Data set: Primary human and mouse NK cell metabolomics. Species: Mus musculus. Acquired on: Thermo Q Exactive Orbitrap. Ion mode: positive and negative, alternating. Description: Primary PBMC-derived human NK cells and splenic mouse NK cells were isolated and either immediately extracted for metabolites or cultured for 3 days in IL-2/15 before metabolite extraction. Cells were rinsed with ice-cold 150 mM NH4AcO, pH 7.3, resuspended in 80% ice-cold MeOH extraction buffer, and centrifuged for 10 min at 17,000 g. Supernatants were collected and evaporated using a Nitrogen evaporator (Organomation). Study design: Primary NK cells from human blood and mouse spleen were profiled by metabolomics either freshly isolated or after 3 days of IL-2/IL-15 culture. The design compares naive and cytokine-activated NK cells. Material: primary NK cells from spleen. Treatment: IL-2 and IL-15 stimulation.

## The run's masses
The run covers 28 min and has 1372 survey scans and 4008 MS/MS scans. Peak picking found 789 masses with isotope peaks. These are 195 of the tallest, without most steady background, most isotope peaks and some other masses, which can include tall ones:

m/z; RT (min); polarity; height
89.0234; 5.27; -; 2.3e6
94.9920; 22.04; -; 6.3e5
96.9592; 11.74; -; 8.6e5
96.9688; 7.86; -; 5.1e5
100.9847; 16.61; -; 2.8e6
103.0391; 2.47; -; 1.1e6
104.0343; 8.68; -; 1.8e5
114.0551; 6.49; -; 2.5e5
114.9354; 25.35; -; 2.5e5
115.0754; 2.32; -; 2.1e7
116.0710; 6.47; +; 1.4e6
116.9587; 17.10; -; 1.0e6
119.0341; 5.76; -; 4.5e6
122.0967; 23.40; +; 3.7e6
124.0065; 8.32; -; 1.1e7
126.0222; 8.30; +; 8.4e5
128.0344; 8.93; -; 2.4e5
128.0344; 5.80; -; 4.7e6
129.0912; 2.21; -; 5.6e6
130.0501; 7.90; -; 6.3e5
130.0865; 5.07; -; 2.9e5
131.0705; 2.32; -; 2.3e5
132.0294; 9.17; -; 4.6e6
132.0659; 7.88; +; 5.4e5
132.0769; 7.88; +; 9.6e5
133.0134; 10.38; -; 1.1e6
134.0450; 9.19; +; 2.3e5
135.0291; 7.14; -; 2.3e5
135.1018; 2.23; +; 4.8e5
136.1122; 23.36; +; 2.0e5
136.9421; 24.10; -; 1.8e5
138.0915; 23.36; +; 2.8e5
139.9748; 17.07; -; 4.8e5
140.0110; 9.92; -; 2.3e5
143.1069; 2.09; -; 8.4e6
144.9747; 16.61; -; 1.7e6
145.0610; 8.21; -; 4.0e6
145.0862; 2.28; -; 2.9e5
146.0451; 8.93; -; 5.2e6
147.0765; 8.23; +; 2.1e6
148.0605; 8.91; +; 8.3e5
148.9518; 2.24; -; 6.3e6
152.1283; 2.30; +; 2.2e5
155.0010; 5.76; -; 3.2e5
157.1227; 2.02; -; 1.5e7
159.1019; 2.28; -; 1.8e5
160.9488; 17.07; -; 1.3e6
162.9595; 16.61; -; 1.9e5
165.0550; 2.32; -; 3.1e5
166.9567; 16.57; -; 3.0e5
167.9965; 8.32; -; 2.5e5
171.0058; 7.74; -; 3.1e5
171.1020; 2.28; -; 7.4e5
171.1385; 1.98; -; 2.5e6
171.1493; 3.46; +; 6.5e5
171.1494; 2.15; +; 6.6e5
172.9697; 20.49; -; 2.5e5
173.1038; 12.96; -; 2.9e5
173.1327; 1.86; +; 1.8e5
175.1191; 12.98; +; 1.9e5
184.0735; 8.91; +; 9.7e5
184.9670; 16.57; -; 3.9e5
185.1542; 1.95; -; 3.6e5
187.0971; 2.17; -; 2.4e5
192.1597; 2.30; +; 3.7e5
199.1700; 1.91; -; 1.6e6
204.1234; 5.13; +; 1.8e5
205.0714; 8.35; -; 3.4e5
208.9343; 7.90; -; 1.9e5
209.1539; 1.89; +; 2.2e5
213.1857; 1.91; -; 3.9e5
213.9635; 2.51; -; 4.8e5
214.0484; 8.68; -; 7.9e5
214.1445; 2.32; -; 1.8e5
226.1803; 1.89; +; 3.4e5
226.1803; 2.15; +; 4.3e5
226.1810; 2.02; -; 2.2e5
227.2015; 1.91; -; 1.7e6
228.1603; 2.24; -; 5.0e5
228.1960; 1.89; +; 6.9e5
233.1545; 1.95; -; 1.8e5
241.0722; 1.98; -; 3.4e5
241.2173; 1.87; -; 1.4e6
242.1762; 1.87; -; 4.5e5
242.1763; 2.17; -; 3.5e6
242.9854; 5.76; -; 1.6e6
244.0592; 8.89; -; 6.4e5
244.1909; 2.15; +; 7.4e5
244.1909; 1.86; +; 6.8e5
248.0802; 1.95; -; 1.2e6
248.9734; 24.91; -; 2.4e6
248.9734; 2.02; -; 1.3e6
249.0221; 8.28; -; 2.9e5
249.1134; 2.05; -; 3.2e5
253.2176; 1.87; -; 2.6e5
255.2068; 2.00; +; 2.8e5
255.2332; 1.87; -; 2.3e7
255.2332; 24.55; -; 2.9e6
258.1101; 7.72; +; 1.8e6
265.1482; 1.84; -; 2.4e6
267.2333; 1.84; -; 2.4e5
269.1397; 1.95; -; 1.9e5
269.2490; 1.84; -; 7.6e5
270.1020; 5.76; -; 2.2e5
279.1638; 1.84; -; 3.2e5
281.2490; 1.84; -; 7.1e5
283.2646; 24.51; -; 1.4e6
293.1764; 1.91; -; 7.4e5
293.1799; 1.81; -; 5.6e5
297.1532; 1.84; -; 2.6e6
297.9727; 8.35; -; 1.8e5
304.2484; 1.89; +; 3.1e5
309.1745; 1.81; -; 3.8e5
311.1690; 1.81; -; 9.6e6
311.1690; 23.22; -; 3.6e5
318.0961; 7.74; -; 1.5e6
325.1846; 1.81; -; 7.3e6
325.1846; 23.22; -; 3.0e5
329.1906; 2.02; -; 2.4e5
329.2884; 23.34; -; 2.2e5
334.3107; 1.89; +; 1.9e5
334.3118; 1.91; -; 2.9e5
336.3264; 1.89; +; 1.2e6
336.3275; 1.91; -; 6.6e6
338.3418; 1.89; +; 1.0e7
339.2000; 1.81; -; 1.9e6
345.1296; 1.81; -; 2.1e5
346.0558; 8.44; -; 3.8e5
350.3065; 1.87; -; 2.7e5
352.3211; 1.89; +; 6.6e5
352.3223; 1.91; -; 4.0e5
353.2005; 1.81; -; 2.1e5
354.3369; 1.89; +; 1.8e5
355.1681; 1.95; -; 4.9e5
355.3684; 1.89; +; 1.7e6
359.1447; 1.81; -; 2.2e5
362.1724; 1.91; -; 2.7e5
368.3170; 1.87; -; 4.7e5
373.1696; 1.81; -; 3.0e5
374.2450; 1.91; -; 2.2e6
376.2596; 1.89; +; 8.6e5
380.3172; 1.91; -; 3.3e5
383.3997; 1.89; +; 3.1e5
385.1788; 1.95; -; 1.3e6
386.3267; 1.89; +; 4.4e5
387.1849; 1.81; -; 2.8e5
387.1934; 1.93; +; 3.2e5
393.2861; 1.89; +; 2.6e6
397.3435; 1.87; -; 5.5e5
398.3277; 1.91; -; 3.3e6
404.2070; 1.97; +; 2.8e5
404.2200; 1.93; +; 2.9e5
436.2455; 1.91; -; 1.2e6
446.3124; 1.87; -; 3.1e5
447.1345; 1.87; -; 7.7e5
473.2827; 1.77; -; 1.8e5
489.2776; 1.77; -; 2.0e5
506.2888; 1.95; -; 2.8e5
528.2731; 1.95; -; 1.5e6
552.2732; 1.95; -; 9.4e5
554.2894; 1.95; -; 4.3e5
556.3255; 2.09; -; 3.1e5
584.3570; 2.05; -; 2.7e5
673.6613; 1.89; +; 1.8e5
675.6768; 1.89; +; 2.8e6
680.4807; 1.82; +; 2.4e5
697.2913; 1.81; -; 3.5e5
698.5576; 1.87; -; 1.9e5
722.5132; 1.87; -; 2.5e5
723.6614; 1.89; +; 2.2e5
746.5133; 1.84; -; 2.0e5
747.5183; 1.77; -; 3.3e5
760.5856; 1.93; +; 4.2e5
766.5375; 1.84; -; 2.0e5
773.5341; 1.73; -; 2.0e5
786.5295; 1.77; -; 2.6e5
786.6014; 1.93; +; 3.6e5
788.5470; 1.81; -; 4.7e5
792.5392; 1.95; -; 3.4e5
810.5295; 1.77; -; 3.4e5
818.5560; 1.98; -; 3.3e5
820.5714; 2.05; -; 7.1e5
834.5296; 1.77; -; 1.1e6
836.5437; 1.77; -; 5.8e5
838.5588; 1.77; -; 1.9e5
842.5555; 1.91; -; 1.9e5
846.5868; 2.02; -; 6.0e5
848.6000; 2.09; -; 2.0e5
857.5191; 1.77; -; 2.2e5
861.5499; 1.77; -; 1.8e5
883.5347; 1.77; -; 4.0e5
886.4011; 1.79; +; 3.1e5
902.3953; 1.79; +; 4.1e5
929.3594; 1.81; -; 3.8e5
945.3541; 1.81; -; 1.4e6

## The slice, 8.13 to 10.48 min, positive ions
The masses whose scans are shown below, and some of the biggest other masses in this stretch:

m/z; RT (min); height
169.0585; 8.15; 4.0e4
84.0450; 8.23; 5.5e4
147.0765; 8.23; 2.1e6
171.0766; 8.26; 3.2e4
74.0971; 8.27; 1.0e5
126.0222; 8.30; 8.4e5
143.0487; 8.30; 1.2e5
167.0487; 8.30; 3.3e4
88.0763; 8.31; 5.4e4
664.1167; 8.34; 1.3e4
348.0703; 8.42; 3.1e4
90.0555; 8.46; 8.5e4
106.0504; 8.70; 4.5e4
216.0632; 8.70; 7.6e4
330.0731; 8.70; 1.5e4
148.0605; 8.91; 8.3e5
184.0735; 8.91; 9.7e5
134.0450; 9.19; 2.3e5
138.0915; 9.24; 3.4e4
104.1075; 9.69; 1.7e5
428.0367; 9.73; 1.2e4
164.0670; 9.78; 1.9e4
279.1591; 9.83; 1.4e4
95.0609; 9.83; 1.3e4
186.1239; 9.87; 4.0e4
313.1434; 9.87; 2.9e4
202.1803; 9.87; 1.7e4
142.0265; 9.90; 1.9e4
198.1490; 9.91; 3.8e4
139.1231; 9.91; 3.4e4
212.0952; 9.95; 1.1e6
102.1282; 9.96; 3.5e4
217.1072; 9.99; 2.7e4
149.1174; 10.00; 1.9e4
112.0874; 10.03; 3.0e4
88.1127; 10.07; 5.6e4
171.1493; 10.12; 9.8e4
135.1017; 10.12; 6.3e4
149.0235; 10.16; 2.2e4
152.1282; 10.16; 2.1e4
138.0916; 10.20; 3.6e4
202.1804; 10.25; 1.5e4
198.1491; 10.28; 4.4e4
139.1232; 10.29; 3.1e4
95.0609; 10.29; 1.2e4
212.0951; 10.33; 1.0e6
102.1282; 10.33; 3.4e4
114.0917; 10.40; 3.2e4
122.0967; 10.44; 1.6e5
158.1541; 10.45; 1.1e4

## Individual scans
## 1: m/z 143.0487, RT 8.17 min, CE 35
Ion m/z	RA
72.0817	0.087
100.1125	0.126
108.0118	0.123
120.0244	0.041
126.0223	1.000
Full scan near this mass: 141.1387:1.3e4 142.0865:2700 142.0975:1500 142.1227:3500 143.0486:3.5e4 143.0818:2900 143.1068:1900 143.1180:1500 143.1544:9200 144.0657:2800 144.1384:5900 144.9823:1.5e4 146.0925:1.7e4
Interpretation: [M+NH4]+ of C2H7NO3S, probably Taurine, NCCS(=O)(=O)O. Confidence 0.75.
Peak formulas, by exact mass: 126.0223 C2H8NO3S+; 108.0118 C2H6NO2S+
Chance of each structure for C2H7NO3S [M+NH4]+: Taurine, NCCS(=O)(=O)O, p=75%; not listed, p=25%

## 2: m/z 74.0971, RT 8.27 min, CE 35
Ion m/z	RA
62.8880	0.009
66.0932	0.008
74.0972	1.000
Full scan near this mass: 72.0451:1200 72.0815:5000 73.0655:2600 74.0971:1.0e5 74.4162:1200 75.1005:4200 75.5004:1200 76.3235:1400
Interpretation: Composition C4H12N+; not identified further. May be an in-source fragment.

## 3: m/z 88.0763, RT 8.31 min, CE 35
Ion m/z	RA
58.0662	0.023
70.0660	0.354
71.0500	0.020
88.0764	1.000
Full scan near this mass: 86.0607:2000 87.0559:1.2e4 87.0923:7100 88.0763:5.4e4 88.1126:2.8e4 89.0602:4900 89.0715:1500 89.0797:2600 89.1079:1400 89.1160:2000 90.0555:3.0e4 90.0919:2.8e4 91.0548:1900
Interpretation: Composition C4H10NO+; not identified further. Confidence 0.91.
Peak formulas, by exact mass: 88.0764 C4H10NO+ precursor; 71.0500 C4H7O+; 70.0660 C4H8N+; 58.0662 C3H8N+
Chance of each structure for C4H9NO [M+H]+: 3-methylazetidin-2-ol, CC1CNC1O, p=10%; 3-aminobut-3-en-2-ol, C=C(N)C(C)O, p=8%; 2-(1-Aziridinyl)ethanol, OCCN1CC1, p=6%; 2-aminobut-3-en-2-ol, C=CC(C)(N)O, p=4%; not listed, p=72%

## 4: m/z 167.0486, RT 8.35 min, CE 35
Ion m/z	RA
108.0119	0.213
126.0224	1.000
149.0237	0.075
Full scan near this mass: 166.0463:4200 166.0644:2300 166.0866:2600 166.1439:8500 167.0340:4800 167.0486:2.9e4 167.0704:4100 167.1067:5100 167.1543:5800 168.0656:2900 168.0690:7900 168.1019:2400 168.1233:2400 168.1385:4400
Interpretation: Composition C4H11N2O3S+; not identified further. Confidence 0.98.
Peak formulas, by exact mass: 126.0224 C2H8NO3S+; 108.0119 C2H6NO2S+

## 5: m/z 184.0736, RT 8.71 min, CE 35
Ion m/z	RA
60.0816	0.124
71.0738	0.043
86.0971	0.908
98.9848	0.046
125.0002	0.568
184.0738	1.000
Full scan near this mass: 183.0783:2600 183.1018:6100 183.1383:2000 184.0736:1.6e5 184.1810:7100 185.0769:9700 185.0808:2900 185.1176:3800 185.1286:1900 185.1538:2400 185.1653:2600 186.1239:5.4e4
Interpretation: Composition C5H15NO4P+; not identified further. Confidence 1.00.
Peak formulas, by exact mass: 184.0738 C5H15NO4P+ precursor; 125.0002 C2H6O4P+; 98.9848 H4O4P+; 86.0971 C5H12N+; 60.0816 C3H10N+

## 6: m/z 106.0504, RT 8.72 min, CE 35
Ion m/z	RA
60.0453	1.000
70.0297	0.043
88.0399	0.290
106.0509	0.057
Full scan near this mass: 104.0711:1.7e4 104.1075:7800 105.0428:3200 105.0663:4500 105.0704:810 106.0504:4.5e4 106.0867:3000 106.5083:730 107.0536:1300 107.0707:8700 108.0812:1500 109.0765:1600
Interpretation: C3H7NO3, seen as [M+H]+; assigned to SERINE, NC(CO)C(=O)O. Confidence 0.92.
Peak formulas, by exact mass: 106.0509 C3H8NO3+ precursor; 88.0399 C3H6NO2+; 70.0297 C3H4NO+; 60.0453 C2H6NO+
Chance of each structure for C3H7NO3 [M+H]+: SERINE, NC(CO)C(=O)O, p=92%; not listed, p=8%

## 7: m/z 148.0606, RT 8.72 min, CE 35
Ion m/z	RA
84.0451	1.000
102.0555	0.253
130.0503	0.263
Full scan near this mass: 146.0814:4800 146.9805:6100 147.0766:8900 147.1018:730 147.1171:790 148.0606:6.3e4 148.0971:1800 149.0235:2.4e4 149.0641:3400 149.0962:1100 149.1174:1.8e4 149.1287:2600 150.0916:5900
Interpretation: C5H9NO4, seen as [M+H]+. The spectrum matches glutamic acid, NC(CCC(=O)O)C(=O)O (MSI level 2). Regioisomers cannot be ruled out by MS2.
Peak formulas, by exact mass: 130.0503 C5H8NO3+; 102.0555 C4H8NO2+; 84.0451 C4H6NO+

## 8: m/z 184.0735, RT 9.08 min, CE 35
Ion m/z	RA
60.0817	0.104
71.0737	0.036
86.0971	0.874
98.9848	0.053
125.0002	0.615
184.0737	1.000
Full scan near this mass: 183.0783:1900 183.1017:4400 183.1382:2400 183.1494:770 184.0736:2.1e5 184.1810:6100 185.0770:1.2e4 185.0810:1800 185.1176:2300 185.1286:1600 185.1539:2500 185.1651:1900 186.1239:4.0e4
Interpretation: Composition C5H15NO4P+; not identified further. Confidence 1.00.
Peak formulas, by exact mass: 184.0737 C5H15NO4P+ precursor; 125.0002 C2H6O4P+; 98.9848 H4O4P+; 86.0971 C5H12N+; 60.0817 C3H10N+

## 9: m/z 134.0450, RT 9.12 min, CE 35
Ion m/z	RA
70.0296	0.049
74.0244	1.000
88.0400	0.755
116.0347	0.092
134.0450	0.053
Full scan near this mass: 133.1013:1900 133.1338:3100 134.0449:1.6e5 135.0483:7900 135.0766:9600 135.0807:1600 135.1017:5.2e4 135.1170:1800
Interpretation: [M+H]+ of Aspartic acid (C4H7NO4); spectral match. NC(CC(=O)O)C(=O)O.
Peak formulas, by exact mass: 134.0450 C4H8NO4+ precursor; 116.0347 C4H6NO3+; 88.0400 C3H6NO2+; 74.0244 C2H4NO2+; 70.0296 C3H4NO+

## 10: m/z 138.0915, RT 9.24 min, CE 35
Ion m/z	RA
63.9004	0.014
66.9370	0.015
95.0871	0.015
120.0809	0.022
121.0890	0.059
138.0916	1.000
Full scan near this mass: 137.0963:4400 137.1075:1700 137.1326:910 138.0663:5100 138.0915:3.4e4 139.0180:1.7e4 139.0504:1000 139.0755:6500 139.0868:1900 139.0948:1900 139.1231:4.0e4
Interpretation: C8H12NO+; most likely C8H11NO as [M+H]+. No structure assigned. Confidence 0.89.
Peak formulas, by exact mass: 138.0916 C8H12NO+ precursor; 120.0809 C8H10N+; 95.0871 C7H11+

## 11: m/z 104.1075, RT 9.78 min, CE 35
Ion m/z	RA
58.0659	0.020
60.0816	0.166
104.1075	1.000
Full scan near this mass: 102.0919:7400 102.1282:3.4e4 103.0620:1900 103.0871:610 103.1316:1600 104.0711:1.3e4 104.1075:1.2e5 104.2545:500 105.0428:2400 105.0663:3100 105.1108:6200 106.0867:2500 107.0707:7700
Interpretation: Composition C5H14NO+; not identified further. Confidence 1.00.
Peak formulas, by exact mass: 104.1075 C5H14NO+ precursor; 60.0816 C3H10N+; 58.0659 C3H8N+

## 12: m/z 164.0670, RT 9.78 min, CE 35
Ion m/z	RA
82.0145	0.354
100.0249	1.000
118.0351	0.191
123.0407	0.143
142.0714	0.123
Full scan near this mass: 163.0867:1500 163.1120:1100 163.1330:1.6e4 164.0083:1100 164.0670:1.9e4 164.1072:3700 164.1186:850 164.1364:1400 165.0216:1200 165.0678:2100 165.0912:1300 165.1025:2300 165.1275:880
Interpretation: Probably not a sample metabolite as such: magnesium adduct ion, MgC6H10N3O+. Confidence 0.56.

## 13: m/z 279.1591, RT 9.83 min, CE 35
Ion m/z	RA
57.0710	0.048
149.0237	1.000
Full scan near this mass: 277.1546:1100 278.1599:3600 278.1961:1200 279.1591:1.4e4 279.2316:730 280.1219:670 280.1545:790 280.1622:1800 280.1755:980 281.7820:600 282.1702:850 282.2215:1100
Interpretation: Tentatively Dibutyl phthalate, CCCCOC(=O)c1ccccc1C(=O)OCCCC or a related isomer (C16H22O4, [M+H]+). Confidence 0.52.
Peak formulas, by exact mass: 149.0237 C8H5O3+; 57.0710 C4H9+
Chance of each structure for C16H22O4 [M+H]+: Dibutyl phthalate, CCCCOC(=O)c1ccccc1C(=O)OCCCC, p=41%; Diisobutyl phthalate, CC(C)COC(=O)c1ccccc1C(=O)OCC(C)C, p=11%; MEHP, CCCCC(CC)COC(=O)c1ccccc1C(=O)O, p=5%; not listed, p=43%

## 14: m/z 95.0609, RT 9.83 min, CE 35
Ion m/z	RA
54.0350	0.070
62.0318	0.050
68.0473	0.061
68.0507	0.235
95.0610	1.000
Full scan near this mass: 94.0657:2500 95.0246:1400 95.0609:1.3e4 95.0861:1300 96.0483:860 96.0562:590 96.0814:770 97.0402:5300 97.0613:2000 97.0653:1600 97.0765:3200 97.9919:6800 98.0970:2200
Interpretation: Ion formula probably C5H7N2+. Confidence 0.54.
Peak formulas, by exact mass: 95.0610 C5H7N2+ precursor; 68.0507 C4H6N+; 54.0350 C3H4N+
Chance of each structure for C5H6N2 [M+H]+: 2-methylpyrazine, Cc1cnccn1, p=41%; not listed, p=59%

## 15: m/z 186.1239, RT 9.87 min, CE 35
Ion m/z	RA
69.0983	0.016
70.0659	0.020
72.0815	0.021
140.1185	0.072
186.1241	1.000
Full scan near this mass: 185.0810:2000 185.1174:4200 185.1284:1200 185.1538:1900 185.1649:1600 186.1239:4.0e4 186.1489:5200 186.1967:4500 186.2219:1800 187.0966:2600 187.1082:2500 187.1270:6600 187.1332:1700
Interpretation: Ion formula probably C8H16N3O2+. Confidence 0.86.
Peak formulas, by exact mass: 186.1241 C8H16N3O2+ precursor; 140.1185 C7H14N3+; 72.0815 C4H10N+; 70.0659 C4H8N+
Chance of each structure for C8H15N3O2 [M+H]+: CCCC1=C(N)C(C(=O)O)N(C)N1, p=14%; 4-amino-2-methyl-5-propyl-1H-pyrazole-5-carboxylic acid, CCCC1(C(=O)O)NN(C)C=C1N, p=3%; CCCN(C)C1=CC(=O)C(O)NN1, p=3%; not listed, p=80%

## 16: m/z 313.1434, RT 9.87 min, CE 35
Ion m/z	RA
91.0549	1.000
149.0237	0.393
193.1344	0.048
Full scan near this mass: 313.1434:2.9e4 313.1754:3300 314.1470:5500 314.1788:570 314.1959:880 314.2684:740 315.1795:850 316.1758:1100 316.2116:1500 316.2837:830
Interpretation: Likely Benzyl butyl phthalate, CCCCOC(=O)c1ccccc1C(=O)OCc1ccccc1 or a close isomer (C19H20O4, [M+H]+). Confidence 0.86. Class: Benzene and substituted derivatives.
Peak formulas, by exact mass: 149.0237 C8H5O3+; 91.0549 C7H7+

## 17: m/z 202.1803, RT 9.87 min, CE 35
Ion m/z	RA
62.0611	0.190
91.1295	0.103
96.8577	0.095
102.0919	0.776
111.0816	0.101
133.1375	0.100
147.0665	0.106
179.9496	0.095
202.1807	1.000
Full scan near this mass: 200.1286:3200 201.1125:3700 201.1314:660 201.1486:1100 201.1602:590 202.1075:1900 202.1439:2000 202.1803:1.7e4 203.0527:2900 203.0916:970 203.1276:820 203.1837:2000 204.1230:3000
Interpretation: Composition C11H24NO2+; not identified further. Confidence 0.98.
Peak formulas, by exact mass: 202.1807 C11H24NO2+ precursor; 111.0816 C7H11O+; 102.0919 C5H12NO+; 62.0611 C2H8NO+

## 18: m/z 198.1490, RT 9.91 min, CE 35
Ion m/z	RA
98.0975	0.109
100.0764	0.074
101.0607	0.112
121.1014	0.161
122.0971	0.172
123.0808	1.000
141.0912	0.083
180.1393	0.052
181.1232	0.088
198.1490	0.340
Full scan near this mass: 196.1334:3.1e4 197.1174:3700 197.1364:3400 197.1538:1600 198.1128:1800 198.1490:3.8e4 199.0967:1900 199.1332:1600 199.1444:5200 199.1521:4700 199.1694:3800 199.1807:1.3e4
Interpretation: Composition C11H20NO2+; not identified further. Confidence 1.00.
Peak formulas, by exact mass: 198.1490 C11H20NO2+ precursor; 181.1232 C11H17O2+; 180.1393 C11H18NO+; 141.0912 C8H13O2+; 123.0808 C8H11O+; 122.0971 C8H12N+; 121.1014 C9H13+; 101.0607 C5H9O2+; 100.0764 C5H10NO+; 98.0975 C6H12N+

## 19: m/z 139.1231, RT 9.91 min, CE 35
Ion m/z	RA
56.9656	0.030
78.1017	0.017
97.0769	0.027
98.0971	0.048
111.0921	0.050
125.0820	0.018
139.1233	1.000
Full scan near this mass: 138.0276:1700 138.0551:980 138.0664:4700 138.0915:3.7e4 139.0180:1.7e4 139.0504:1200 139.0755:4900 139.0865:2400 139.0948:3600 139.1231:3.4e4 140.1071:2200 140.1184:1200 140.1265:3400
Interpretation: Composition C8H15N2+; not identified further. Confidence 0.97.
Peak formulas, by exact mass: 139.1233 C8H15N2+ precursor; 111.0921 C6H11N2+; 98.0971 C6H12N+; 97.0769 C5H9N2+

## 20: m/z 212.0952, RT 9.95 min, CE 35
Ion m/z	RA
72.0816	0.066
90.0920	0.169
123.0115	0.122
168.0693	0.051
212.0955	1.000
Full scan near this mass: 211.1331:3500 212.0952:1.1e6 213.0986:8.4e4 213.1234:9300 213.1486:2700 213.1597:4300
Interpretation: Composition C7H18NO4S+; not identified further. Confidence 1.00.
Peak formulas, by exact mass: 212.0955 C7H18NO4S+ precursor; 168.0693 C5H14NO3S+; 123.0115 C3H7O3S+; 90.0920 C4H12NO+; 72.0816 C4H10N+

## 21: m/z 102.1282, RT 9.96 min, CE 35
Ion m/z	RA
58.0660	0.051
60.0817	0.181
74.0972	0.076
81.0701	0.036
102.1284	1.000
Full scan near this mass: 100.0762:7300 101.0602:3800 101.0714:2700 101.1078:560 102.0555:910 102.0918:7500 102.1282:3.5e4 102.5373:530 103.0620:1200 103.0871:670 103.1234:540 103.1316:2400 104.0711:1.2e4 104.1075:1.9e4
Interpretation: Composition C6H16N+; not identified further. Confidence 1.00.
Peak formulas, by exact mass: 102.1284 C6H16N+ precursor; 74.0972 C4H12N+; 60.0817 C3H10N+; 58.0660 C3H8N+

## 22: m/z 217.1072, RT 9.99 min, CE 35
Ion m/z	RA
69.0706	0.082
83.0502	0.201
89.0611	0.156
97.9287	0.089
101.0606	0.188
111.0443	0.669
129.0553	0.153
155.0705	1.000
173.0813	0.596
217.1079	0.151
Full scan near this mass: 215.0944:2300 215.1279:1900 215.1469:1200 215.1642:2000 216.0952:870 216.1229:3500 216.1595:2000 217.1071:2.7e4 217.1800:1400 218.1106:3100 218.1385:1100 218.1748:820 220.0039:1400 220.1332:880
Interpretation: Tentatively Lactone G (AA-DEG), O=C1CCCCC(=O)OCCOCCO1 or a related isomer (C10H16O5, [M+H]+). Confidence 0.61.
Peak formulas, by exact mass: 217.1079 C10H17O5+ precursor; 173.0813 C8H13O4+; 155.0705 C8H11O3+; 129.0553 C6H9O3+; 111.0443 C6H7O2+; 101.0606 C5H9O2+; 89.0611 C4H9O2+; 83.0502 C5H7O+; 69.0706 C5H9+
Chance of each structure for C10H16O5 [M+H]+: Lactone G (AA-DEG), O=C1CCCCC(=O)OCCOCCO1, p=30%; not listed, p=70%

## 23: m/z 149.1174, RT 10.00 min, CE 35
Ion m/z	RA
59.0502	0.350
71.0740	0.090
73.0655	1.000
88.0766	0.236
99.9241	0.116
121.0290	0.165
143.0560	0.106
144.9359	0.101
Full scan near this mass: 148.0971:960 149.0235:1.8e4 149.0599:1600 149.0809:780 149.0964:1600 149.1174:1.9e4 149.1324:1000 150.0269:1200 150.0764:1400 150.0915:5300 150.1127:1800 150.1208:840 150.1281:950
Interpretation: Ion formula probably C7H17O3+. This spectrum alone may not be enough to confirm it. Confidence 0.79. The spectrum may be mixed.
Peak formulas, by exact mass: 73.0655 C4H9O+; 59.0502 C3H7O+
Chance of each structure for C7H16O3 [M+H]+: 1-(1-methoxypropan-2-yloxy)propan-2-ol, COCC(C)OCC(C)O, p=15%; not listed, p=85%

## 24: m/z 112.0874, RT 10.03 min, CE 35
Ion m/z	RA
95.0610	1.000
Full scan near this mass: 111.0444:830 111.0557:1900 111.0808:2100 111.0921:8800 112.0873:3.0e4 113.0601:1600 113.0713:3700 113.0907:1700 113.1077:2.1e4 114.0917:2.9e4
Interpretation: C5H10N3+; most likely C5H9N3 as [M+H]+. No structure assigned. A better scan would help confirm this. Confidence 0.78.
Peak formulas, by exact mass: 95.0610 C5H7N2+
Chance of each structure for C5H9N3 [M+H]+: Histamine, NCCc1c[nH]cn1, p=37%; Betazole, NCCc1ccn[nH]1, p=5%; not listed, p=58%

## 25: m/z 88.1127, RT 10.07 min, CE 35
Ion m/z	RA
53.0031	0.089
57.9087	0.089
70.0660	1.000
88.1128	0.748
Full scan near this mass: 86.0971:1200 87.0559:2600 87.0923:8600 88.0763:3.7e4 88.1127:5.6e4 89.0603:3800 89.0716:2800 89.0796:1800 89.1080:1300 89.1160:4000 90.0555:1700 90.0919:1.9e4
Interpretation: Ion formula probably C5H14N+.

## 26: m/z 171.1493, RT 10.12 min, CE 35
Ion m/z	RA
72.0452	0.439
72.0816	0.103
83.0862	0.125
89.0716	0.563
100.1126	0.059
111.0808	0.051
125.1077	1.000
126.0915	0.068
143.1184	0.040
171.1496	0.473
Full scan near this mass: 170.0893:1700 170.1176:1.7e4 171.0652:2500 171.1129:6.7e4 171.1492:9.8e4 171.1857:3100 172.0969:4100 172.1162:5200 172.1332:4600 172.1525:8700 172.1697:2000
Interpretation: C9H19N2O+; most likely C9H18N2O as [M+H]+. No structure assigned. Confidence 0.84.
Peak formulas, by exact mass: 171.1496 C9H19N2O+ precursor; 143.1184 C7H15N2O+; 126.0915 C7H12NO+; 125.1077 C7H13N2+; 111.0808 C7H11O+; 100.1126 C6H14N+; 89.0716 C3H9N2O+; 83.0862 C6H11+; 72.0816 C4H10N+; 72.0452 C3H6NO+

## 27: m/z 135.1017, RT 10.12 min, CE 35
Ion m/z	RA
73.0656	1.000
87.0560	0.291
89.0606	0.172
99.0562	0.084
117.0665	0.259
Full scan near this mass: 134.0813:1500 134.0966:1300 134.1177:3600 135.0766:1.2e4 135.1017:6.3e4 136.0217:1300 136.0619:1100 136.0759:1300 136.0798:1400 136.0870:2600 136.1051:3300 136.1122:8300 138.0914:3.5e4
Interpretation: Tentatively 2-(2-Ethoxyethoxy)ethanol, CCOCCOCCO or a related isomer (C6H14O3, [M+H]+). Confidence 0.52.
Peak formulas, by exact mass: 89.0606 C4H9O2+; 73.0656 C4H9O+
Chance of each structure for C6H14O3 [M+H]+: 2-(2-Ethoxyethoxy)ethanol, CCOCCOCCO, p=47%; not listed, p=53%

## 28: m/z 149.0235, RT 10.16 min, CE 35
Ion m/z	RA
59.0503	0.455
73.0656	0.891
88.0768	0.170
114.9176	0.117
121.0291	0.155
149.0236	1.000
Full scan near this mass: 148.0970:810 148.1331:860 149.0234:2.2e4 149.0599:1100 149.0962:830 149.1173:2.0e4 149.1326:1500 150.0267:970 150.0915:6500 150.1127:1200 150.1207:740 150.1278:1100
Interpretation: Ion formula probably C8H5O3+. May be an in-source fragment. Much of the strong signal is not assigned to this ion. The spectrum may be mixed.

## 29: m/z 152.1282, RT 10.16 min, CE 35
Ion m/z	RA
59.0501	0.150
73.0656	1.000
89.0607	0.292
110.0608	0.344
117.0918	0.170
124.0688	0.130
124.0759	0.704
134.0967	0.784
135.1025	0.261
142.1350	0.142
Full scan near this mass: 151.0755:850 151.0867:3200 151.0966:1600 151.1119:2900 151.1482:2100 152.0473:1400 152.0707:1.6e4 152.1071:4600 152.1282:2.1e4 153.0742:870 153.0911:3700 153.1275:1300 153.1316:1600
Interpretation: Tentatively 2-(2-Ethoxyethoxy)ethanol, CCOCCOCCO or a related isomer (C6H14O3, [M+NH4]+). The spectrum may be mixed.

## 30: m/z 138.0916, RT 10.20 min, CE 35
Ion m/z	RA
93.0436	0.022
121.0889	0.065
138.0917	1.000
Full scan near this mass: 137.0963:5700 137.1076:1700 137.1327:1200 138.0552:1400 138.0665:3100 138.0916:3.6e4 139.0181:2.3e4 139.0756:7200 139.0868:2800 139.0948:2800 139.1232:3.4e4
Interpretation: Ion formula probably C8H12NO+. A better scan would help confirm this. Confidence 0.87.
Chance of each structure for C8H11NO [M+H]+: N-(2-cyclohexa-1,5-dien-1-ylethylidene)hydroxylamine, ON=CCC1=CCCC=C1, p=11%; CC1=CCC(C=NO)=CC1, p=8%; not listed, p=81%

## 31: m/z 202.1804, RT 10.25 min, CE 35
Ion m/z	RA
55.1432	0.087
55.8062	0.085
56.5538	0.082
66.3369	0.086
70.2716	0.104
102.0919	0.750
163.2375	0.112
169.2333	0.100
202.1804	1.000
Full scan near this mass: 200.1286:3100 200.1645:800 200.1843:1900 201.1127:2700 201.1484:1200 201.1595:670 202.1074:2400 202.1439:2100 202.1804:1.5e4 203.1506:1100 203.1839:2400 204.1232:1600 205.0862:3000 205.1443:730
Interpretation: [M+H]+ of C11H23NO2, probably 4-Hydroxy-1-(2-hydroxyethyl)-2,2,6,6-tetramethylpiperidine, CC1(C)CC(O)CC(C)(C)N1CCO. A better scan would help confirm this. Confidence 0.76.
Peak formulas, by exact mass: 202.1804 C11H24NO2+ precursor; 102.0919 C5H12NO+
Chance of each structure for C11H23NO2 [M+H]+: 4-Hydroxy-1-(2-hydroxyethyl)-2,2,6,6-tetramethylpiperidine, CC1(C)CC(O)CC(C)(C)N1CCO, p=76%; not listed, p=24%

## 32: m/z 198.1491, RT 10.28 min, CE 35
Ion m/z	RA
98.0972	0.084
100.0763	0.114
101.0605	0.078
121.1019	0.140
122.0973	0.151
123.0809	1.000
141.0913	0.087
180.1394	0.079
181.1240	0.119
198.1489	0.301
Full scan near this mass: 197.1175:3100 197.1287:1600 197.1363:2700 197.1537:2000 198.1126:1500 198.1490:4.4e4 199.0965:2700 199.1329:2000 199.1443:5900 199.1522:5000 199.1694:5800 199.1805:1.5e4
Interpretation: Composition C11H20NO2+; not identified further. Confidence 1.00.
Peak formulas, by exact mass: 198.1489 C11H20NO2+ precursor; 181.1240 C11H17O2+; 180.1394 C11H18NO+; 141.0913 C8H13O2+; 123.0809 C8H11O+; 122.0973 C8H12N+; 121.1019 C9H13+; 101.0605 C5H9O2+; 100.0763 C5H10NO+; 98.0972 C6H12N+

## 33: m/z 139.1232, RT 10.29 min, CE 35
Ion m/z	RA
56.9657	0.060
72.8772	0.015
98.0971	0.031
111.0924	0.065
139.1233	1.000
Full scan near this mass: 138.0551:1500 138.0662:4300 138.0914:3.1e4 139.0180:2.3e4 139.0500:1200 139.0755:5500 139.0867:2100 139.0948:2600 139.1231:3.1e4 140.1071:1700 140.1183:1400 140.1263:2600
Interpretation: Composition C8H15N2+; not identified further. Confidence 0.95.
Peak formulas, by exact mass: 139.1233 C8H15N2+ precursor; 111.0924 C6H11N2+; 98.0971 C6H12N+

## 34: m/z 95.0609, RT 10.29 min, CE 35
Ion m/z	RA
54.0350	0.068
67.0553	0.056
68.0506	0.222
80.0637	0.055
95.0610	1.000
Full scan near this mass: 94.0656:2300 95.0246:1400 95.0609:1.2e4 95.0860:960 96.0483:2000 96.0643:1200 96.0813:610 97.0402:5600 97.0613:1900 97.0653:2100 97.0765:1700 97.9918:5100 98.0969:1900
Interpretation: Composition C5H7N2+; not identified further. Confidence 1.00.
Peak formulas, by exact mass: 95.0610 C5H7N2+ precursor; 68.0506 C4H6N+; 54.0350 C3H4N+

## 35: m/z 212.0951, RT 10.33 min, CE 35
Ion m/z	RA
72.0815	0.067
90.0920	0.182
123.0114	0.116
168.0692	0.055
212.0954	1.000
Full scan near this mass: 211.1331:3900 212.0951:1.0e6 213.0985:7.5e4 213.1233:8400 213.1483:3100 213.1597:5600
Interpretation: Composition C7H18NO4S+; not identified further. Confidence 1.00.
Peak formulas, by exact mass: 212.0954 C7H18NO4S+ precursor; 168.0692 C5H14NO3S+; 123.0114 C3H7O3S+; 90.0920 C4H12NO+; 72.0815 C4H10N+

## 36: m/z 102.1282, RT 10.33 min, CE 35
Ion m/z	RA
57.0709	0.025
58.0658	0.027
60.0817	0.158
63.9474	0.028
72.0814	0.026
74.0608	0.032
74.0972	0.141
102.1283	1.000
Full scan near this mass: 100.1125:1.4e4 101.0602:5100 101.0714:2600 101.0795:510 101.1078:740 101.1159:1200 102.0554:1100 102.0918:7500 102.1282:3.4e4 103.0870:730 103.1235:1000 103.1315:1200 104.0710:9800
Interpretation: Composition C6H16N+; not identified further. Confidence 1.00. Class: Organonitrogen compounds.
Peak formulas, by exact mass: 102.1283 C6H16N+ precursor; 74.0972 C4H12N+; 72.0814 C4H10N+; 60.0817 C3H10N+; 58.0658 C3H8N+; 57.0709 C4H9+

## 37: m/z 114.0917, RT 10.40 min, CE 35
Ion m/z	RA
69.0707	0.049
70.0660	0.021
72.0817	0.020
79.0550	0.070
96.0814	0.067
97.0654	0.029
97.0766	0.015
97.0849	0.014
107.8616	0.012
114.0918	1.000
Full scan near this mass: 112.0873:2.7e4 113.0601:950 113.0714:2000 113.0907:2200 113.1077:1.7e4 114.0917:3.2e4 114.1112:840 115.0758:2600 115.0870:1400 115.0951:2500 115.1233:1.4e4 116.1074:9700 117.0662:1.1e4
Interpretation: Composition C6H12NO+; not identified further. Confidence 1.00.
Peak formulas, by exact mass: 114.0918 C6H12NO+ precursor; 97.0654 C6H9O+; 96.0814 C6H10N+; 79.0550 C6H7+; 72.0817 C4H10N+; 70.0660 C4H8N+; 69.0707 C5H9+

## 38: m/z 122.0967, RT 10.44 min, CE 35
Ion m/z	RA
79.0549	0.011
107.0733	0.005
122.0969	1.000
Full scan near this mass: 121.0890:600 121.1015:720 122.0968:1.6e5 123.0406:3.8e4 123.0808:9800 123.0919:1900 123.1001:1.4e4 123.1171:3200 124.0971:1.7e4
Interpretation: Ion formula probably C8H12N+. May be an in-source fragment. Confidence 0.56.
Peak formulas, by exact mass: 122.0969 C8H12N+ precursor; 79.0549 C6H7+

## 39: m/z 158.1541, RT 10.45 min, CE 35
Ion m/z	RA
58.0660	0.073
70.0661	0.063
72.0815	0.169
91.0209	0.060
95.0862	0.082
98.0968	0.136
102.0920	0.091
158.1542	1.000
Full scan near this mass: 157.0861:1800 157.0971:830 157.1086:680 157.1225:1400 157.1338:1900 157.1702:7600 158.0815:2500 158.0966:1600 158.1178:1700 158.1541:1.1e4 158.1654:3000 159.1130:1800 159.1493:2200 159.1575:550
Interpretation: Composition C9H20NO+; not identified further. Confidence 1.00.
Peak formulas, by exact mass: 158.1542 C9H20NO+ precursor; 102.0920 C5H12NO+; 98.0968 C6H12N+; 95.0862 C7H11+; 72.0815 C4H10N+; 70.0661 C4H8N+; 58.0660 C3H8N+

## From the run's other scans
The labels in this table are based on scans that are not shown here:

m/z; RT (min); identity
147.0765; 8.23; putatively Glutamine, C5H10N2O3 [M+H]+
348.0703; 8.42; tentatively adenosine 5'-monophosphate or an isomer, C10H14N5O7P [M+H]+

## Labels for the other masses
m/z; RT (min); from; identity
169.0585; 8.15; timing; probably [M+Na]+ of the molecule that gives 147.0765 (putatively Glutamine)
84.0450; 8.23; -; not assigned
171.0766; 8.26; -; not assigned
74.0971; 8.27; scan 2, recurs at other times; probably C4H12N+ (perhaps background, or a peak's tail)
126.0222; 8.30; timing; probably [M+H]+ of the molecule that gives 143.0487 (likely Taurine)
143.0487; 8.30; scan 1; likely Taurine, C2H7NO3S [M+NH4]+
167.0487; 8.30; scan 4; C4H11N2O3S+
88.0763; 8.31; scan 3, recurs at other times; C4H10NO+ (perhaps background, or a peak's tail)
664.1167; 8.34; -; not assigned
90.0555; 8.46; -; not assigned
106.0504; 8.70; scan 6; SERINE, C3H7NO3 [M+H]+
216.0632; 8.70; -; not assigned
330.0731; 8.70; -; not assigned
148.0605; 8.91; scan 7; putatively glutamic acid, C5H9NO4 [M+H]+
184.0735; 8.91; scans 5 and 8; C5H15NO4P+
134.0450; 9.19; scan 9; putatively Aspartic acid, C4H7NO4 [M+H]+
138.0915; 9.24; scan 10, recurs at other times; probably C8H11NO [M+H]+ (perhaps background, or a peak's tail)
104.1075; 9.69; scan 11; C5H14NO+
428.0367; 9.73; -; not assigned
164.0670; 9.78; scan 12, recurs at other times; probably a magnesium adduct ion (perhaps background, or a peak's tail)
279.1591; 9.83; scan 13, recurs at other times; tentatively Dibutyl phthalate or an isomer, C16H22O4 [M+H]+, usually a lab contaminant (perhaps background, or a peak's tail)
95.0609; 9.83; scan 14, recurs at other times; tentatively C5H7N2+ (perhaps background, or a peak's tail)
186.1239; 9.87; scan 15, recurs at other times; tentatively C8H16N3O2+ (perhaps background, or a peak's tail)
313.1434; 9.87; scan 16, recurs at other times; likely Benzyl butyl phthalate or an isomer, C19H20O4 [M+H]+, usually a lab contaminant (perhaps background, or a peak's tail)
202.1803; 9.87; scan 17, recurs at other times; C11H24NO2+ (perhaps background, or a peak's tail)
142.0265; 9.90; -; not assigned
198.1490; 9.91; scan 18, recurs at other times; C11H20NO2+ (perhaps background, or a peak's tail)
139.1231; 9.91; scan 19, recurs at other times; C8H15N2+ (perhaps background, or a peak's tail)
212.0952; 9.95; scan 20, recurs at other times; C7H18NO4S+ (perhaps background, or a peak's tail)
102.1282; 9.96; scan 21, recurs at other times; C6H16N+ (perhaps background, or a peak's tail)
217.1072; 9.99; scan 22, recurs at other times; tentatively Lactone G (AA-DEG) or an isomer, C10H16O5 [M+H]+, usually a lab contaminant (perhaps background, or a peak's tail)
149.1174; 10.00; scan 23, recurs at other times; tentatively C7H17O3+ (the spectrum may be mixed) (perhaps background, or a peak's tail)
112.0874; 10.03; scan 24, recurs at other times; probably C5H9N3 [M+H]+ (perhaps background, or a peak's tail)
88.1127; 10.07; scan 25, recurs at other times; tentatively C5H14N+ (perhaps background, or a peak's tail)
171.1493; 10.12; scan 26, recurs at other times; probably C9H18N2O [M+H]+ (perhaps background, or a peak's tail)
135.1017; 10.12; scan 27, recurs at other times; tentatively 2-(2-Ethoxyethoxy)ethanol or an isomer, C6H14O3 [M+H]+, usually a lab contaminant (perhaps background, or a peak's tail)
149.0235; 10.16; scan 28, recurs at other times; tentatively C8H5O3+ (the spectrum may be mixed) (perhaps background, or a peak's tail)
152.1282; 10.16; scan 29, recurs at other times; tentatively 2-(2-Ethoxyethoxy)ethanol or an isomer, C6H14O3 [M+NH4]+ (the spectrum may be mixed), usually a lab contaminant (perhaps background, or a peak's tail)
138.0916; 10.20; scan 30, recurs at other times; tentatively C8H12NO+ (perhaps background, or a peak's tail)
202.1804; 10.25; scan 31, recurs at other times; likely 4-Hydroxy-1-(2-hydroxyethyl)-2,2,6,6-tetramethylpiperidine, C11H23NO2 [M+H]+, usually a lab contaminant (perhaps background, or a peak's tail)
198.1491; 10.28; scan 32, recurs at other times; C11H20NO2+ (perhaps background, or a peak's tail)
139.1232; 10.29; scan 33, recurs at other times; C8H15N2+ (perhaps background, or a peak's tail)
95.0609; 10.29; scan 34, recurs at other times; C5H7N2+ (perhaps background, or a peak's tail)
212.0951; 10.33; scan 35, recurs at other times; C7H18NO4S+ (perhaps background, or a peak's tail)
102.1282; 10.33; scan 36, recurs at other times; C6H16N+ (perhaps background, or a peak's tail)
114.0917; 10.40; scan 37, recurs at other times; C6H12NO+ (perhaps background, or a peak's tail)
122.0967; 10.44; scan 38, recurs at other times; tentatively C8H12N+ (perhaps background, or a peak's tail)
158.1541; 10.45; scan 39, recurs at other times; C9H20NO+ (perhaps background, or a peak's tail)

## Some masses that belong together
- At 8.23 min, 2 masses probably come from one molecule, putatively Glutamine (C5H10N2O3): 147.0765 [M+H]+ and 169.0585 [M+Na]+.
- At 8.30 min, 2 masses probably come from one molecule, likely Taurine (C2H7NO3S): 143.0487 [M+NH4]+ and 126.0222 [M+H]+.